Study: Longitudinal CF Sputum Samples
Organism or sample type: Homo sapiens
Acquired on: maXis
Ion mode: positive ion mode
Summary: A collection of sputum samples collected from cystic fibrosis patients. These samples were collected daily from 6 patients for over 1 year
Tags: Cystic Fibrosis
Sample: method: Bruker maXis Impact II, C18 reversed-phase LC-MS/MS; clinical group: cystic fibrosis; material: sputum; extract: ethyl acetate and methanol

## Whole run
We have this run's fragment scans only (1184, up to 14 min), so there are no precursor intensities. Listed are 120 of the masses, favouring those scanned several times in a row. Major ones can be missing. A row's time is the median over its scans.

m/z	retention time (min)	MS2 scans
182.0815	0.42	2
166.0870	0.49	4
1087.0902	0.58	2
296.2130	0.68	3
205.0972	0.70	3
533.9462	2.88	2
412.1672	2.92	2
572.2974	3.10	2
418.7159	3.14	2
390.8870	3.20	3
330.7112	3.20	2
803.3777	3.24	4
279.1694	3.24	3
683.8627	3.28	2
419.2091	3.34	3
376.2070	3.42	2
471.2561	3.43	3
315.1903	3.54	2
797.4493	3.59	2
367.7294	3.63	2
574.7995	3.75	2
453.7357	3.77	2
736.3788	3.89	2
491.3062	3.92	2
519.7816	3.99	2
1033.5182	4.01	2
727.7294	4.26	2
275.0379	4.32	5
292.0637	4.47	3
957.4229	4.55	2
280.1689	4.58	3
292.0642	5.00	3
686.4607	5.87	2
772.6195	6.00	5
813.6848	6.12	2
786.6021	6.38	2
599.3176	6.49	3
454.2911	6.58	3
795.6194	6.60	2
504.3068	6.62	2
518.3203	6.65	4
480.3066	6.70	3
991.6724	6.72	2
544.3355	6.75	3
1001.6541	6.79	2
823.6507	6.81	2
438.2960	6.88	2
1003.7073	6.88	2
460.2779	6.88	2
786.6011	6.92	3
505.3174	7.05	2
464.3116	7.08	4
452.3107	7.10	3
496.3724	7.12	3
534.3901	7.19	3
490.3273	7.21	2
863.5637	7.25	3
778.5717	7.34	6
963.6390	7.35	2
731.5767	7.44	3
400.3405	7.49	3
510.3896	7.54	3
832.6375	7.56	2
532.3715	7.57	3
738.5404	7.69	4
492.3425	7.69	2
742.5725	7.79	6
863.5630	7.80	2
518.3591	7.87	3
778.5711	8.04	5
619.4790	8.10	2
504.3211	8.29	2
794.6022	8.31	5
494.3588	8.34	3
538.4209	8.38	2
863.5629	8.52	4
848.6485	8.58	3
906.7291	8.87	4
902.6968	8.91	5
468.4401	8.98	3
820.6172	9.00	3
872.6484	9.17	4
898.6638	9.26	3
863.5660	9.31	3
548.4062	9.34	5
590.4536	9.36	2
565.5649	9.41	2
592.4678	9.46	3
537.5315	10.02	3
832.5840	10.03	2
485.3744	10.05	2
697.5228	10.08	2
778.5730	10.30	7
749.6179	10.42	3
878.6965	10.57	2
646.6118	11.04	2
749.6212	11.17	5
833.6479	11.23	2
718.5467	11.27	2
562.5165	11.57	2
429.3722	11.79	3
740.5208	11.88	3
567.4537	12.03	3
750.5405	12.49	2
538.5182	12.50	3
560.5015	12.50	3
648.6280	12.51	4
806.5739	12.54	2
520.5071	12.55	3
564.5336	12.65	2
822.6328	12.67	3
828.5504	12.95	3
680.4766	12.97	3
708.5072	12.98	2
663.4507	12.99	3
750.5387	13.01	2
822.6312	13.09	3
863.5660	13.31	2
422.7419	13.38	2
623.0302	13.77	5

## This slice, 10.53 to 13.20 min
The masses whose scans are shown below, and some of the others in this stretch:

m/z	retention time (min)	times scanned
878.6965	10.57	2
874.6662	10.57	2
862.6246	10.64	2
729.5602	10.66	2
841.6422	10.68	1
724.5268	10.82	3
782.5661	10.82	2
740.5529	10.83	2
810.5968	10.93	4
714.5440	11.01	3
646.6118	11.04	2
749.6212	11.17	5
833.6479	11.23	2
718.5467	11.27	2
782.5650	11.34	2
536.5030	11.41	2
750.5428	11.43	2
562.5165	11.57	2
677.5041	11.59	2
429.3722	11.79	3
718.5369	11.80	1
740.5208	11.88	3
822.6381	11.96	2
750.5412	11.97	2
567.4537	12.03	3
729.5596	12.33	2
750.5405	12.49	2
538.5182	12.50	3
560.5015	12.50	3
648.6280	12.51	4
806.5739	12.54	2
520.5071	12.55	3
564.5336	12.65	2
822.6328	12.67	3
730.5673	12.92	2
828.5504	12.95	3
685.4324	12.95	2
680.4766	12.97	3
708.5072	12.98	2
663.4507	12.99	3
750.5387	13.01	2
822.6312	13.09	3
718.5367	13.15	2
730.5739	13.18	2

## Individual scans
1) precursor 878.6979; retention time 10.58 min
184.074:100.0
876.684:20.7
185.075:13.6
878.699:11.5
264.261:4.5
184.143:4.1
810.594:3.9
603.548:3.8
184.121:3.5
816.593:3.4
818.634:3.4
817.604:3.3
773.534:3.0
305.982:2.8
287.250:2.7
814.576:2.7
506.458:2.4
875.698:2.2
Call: Level 3: PC O-44:5 | C52H96NO7P | [M+H]+.

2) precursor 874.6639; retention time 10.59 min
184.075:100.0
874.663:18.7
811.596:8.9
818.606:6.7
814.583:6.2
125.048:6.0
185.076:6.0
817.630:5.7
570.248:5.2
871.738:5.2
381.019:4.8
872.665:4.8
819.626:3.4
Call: [M+H]+ of PC O-44:7, C52H92NO7P (rule-based lipid annotation).
Peak formulas, by exact mass: 874.663: C52H93NO7P+ (precursor); 818.606: C48H85NO7P+ loss of C4H8

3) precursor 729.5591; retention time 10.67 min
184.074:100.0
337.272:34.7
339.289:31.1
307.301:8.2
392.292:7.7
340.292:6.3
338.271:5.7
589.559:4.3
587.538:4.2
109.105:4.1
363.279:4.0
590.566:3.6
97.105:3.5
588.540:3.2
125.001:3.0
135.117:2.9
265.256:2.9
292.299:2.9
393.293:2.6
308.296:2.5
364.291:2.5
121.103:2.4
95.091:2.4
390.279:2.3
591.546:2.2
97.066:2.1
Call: Composition C41H79NO7P+; not identified further. Likely class: Glycerophospholipids. What was isolated is the M+1 isotope of that ion.

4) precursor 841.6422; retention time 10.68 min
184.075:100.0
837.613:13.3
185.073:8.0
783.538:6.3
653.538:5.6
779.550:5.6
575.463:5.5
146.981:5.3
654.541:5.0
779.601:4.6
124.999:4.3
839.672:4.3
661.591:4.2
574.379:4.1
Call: Ion formula probably C47H90N2O8P+. This scan alone may not settle the call.

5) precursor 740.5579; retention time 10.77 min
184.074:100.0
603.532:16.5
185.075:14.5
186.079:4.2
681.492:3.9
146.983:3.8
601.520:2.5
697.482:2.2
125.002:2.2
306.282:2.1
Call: Probably PC O-34:4, C42H78NO7P, as [M+H]+.

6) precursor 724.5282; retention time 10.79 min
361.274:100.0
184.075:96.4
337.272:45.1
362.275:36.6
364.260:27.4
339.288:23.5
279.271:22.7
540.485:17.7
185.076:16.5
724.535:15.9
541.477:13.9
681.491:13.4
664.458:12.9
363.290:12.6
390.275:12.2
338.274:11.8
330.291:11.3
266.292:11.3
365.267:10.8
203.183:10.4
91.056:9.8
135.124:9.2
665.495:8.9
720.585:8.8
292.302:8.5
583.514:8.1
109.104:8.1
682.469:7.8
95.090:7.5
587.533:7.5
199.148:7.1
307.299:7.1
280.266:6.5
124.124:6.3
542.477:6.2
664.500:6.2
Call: Composition C41H75NO7P+; not identified further. Likely class: Glycerophospholipids.
Peak formulas, by exact mass: 724.535: C41H75NO7P+ (precursor); 665.495: C39H70O6P+ loss of C2H5NO; 390.275: C24H38O4+•; 364.260: C18H39NO4P+; 363.290: C23H39O3+; 361.274: C23H37O3+; 307.299: C21H39O+; 292.302: C20H38N+; 199.148: C15H19+

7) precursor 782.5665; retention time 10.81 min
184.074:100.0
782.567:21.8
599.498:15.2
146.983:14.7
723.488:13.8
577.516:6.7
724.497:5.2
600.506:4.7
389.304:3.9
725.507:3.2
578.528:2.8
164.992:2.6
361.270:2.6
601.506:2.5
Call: Composition C42H82NNaO8P+; not identified further. Likely class: Glycerophospholipids.
Peak formulas, by exact mass: 782.567: C42H82NNaO8P+ (precursor); 577.516: C35H70NaO4+; 146.983: C2H5NaO4P+

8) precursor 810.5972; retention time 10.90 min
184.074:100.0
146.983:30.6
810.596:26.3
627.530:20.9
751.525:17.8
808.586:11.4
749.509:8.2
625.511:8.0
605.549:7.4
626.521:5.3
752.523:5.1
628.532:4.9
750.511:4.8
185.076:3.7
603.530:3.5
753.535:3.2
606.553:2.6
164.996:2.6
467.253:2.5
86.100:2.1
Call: Composition C44H86NNaO8P+; not identified further. Likely class: Glycerophospholipids.
Peak formulas, by exact mass: 810.596: C44H86NNaO8P+ (precursor); 752.523: C40H76NNaO8P+ loss of C4H10; 751.525: C41H77NaO8P+ loss of C3H9N; 146.983: C2H5NaO4P+

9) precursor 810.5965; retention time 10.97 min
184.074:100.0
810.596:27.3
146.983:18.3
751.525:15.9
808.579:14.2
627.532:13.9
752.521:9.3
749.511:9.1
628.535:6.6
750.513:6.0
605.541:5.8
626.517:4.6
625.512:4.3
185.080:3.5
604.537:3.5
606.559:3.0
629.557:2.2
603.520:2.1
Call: Composition C44H86NNaO8P+; not identified further. Likely class: Glycerophospholipids.
Peak formulas, by exact mass: 810.596: C44H86NNaO8P+ (precursor); 752.521: C40H76NNaO8P+ loss of C4H10; 751.525: C41H77NaO8P+ loss of C3H9N; 627.532: C39H72NaO4+; 146.983: C2H5NaO4P+

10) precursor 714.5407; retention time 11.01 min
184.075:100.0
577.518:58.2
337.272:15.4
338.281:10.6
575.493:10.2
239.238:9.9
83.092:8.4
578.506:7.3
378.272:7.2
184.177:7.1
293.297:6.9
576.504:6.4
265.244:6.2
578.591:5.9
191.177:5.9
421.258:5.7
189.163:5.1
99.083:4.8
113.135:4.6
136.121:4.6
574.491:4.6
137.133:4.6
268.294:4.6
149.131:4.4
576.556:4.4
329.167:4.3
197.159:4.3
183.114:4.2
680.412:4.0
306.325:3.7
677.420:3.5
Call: ether phosphatidylcholine; PC O-32:3; C40H76NO7P; [M+H]+.
Peak formulas, by exact mass: 578.591: C38H76NO2+; 577.518: C37H69O4+; 575.493: C36H65NO4+•; 338.281: C17H41NO3P+; 239.238: C16H31O+; 183.114: C7H20O3P+; 137.133: C10H17+

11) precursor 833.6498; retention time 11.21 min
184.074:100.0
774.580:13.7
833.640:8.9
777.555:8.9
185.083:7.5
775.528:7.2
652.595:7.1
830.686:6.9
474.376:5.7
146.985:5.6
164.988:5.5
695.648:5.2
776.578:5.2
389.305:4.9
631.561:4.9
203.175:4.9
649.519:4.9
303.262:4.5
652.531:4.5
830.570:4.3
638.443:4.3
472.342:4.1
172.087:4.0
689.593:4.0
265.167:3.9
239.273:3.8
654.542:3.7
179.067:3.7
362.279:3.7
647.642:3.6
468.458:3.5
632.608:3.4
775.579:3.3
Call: Ion C49H90N2O6P+, likely [M+H]+ of C49H89N2O6P; structure open. Likely class: Sphingolipids.
Peak formulas, by exact mass: 774.580: C46H81NO6P+ loss of C3H9N; 389.305: C25H41O3+; 203.175: C10H23N2O2+; 146.985: C4H4O4P+

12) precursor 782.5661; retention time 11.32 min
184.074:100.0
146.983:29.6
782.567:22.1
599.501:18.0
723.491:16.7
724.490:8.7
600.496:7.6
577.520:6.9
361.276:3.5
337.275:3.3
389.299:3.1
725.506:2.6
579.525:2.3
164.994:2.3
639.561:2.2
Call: Composition C42H82NNaO8P+; not identified further. Likely class: Glycerophospholipids.
Peak formulas, by exact mass: 782.567: C42H82NNaO8P+ (precursor); 724.490: C38H72NNaO8P+ loss of C4H10; 600.496: C36H67NNaO4+; 599.501: C37H68NaO4+; 146.983: C2H5NaO4P+

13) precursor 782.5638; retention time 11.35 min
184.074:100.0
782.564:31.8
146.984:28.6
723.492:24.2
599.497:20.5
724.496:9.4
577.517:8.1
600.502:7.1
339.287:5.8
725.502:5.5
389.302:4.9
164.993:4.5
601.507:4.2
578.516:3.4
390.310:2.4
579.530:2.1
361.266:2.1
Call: Composition C42H82NNaO8P+; not identified further. Likely class: Glycerophospholipids.
Peak formulas, by exact mass: 782.564: C42H82NNaO8P+ (precursor); 723.492: C39H73NaO8P+ loss of C3H9N; 577.517: C35H70NaO4+; 389.302: C23H42NaO3+; 339.287: C19H40NaO3+; 164.993: C2H7NaO5P+; 146.984: C4H4O4P+

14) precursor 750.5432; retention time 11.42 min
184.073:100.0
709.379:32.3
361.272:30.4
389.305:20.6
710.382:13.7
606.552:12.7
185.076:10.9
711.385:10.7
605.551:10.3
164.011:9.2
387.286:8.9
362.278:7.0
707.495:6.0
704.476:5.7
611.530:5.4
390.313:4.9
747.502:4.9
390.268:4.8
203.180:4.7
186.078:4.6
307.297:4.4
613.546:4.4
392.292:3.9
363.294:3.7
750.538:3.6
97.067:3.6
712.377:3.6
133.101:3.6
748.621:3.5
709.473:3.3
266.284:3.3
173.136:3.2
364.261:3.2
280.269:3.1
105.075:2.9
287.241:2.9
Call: Composition C43H77NO7P+; not identified further. Likely class: Glycerophospholipids.
Peak formulas, by exact mass: 750.538: C43H77NO7P+ (precursor); 605.551: C39H73O4+; 390.313: C21H45NO3P+; 389.305: C25H41O3+; 203.180: C15H23+; 164.011: C4H7NO4P+

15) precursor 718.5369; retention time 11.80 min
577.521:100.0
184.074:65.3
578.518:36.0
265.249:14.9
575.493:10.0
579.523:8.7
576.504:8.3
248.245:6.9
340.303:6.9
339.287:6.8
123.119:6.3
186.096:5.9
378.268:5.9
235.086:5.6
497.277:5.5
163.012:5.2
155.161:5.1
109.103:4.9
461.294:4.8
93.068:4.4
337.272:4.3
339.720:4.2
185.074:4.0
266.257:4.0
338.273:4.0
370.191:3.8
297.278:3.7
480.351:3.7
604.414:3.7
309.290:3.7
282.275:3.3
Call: Composition C39H77NO8P+; not identified further. Likely class: Glycerophospholipids.
Peak formulas, by exact mass: 578.518: C36H68NO4+; 577.521: C37H69O4+

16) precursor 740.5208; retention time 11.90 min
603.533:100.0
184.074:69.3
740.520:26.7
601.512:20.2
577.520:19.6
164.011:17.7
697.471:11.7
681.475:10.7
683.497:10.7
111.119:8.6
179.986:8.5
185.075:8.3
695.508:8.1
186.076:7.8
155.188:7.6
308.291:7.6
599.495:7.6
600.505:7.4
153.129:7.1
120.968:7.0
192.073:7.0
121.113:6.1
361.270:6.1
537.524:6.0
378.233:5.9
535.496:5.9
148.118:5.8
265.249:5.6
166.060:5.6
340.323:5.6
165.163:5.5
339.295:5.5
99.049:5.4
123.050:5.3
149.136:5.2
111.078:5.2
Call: Composition C41H75NO8P+; not identified further. Likely class: Glycerophospholipids.
Peak formulas, by exact mass: 740.520: C41H75NO8P+ (precursor); 697.471: C38H68NO8P+•; 681.475: C38H68NO7P+•; 603.533: C39H71O4+; 577.520: C37H69O4+; 537.524: C35H69O3+; 340.323: C21H42NO2+; 164.011: C4H7NO4P+; 120.968: C2H2O4P+

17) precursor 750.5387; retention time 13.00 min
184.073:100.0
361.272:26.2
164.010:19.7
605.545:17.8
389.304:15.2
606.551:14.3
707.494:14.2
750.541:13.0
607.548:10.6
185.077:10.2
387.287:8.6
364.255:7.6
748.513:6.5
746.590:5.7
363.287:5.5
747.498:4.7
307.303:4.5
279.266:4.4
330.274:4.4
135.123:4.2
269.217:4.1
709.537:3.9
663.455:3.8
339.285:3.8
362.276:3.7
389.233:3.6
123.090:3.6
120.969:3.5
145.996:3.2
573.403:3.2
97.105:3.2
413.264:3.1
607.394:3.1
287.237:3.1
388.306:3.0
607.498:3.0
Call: Composition C41H78NNaO7P+; not identified further. Likely class: Glycerophospholipids. Another ion of the same compound would help confirm this.
Peak formulas, by exact mass: 750.541: C41H78NNaO7P+ (precursor); 387.287: C23H40NaO3+; 363.287: C21H40NaO3+; 361.272: C21H38NaO3+; 279.266: C17H36NaO+

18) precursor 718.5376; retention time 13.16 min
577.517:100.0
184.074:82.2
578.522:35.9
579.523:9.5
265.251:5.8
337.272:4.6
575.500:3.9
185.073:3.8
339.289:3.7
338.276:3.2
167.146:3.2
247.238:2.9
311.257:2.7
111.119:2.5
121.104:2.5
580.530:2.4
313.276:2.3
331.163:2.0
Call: Composition C39H77NO8P+; not identified further. Likely class: Glycerophospholipids.

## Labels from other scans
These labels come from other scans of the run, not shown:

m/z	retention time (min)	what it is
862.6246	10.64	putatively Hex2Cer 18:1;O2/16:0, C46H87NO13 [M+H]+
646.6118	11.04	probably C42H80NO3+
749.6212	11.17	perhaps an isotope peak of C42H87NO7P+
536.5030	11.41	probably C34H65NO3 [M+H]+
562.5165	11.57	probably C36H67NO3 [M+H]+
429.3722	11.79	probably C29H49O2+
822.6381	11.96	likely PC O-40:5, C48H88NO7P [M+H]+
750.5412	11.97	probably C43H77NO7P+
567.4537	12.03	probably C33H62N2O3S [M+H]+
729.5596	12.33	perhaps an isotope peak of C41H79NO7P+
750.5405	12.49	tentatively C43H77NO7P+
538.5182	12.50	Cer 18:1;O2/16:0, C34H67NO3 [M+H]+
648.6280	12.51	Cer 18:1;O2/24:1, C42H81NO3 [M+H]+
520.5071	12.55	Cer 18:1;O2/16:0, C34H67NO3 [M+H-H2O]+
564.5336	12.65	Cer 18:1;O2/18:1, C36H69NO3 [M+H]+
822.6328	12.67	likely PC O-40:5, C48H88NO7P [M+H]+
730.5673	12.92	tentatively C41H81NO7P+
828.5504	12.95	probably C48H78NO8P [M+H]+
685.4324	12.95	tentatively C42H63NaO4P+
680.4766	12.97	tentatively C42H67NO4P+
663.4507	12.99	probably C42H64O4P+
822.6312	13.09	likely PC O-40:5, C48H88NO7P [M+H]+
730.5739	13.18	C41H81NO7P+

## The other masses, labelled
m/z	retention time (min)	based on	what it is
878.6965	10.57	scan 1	PC O-44:5, C52H96NO7P [M+H]+
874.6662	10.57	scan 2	PC O-44:7, C52H92NO7P [M+H]+
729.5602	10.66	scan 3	perhaps an isotope peak of C41H79NO7P+
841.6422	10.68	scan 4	tentatively C47H90N2O8P+
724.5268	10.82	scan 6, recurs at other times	C41H75NO7P+ (perhaps background, or a peak's tail)
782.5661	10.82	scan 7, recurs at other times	C42H82NNaO8P+ (perhaps background, or a peak's tail)
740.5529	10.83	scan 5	likely PC O-34:4, C42H78NO7P [M+H]+
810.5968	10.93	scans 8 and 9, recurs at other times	C44H86NNaO8P+ (perhaps background, or a peak's tail)
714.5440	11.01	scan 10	PC O-32:3, C40H76NO7P [M+H]+
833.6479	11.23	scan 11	probably C49H89N2O6P [M+H]+
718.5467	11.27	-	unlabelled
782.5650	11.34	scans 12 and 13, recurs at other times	C42H82NNaO8P+ (perhaps background, or a peak's tail)
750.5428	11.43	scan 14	C43H77NO7P+
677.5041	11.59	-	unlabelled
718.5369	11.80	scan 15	C39H77NO8P+
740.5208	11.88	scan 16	C41H75NO8P+
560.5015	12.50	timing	probably [M+Na]+ of the molecule that gives 538.5182 (Cer 18:1;O2/16:0)
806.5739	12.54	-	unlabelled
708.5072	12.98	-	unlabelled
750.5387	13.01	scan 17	probably C41H78NNaO7P+
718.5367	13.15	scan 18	C39H77NO8P+

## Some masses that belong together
- At 12.50 min, 2 masses probably come from one molecule, Cer 18:1;O2/16:0 (C34H67NO3): 538.5182 [M+H]+ and 560.5015 [M+Na]+.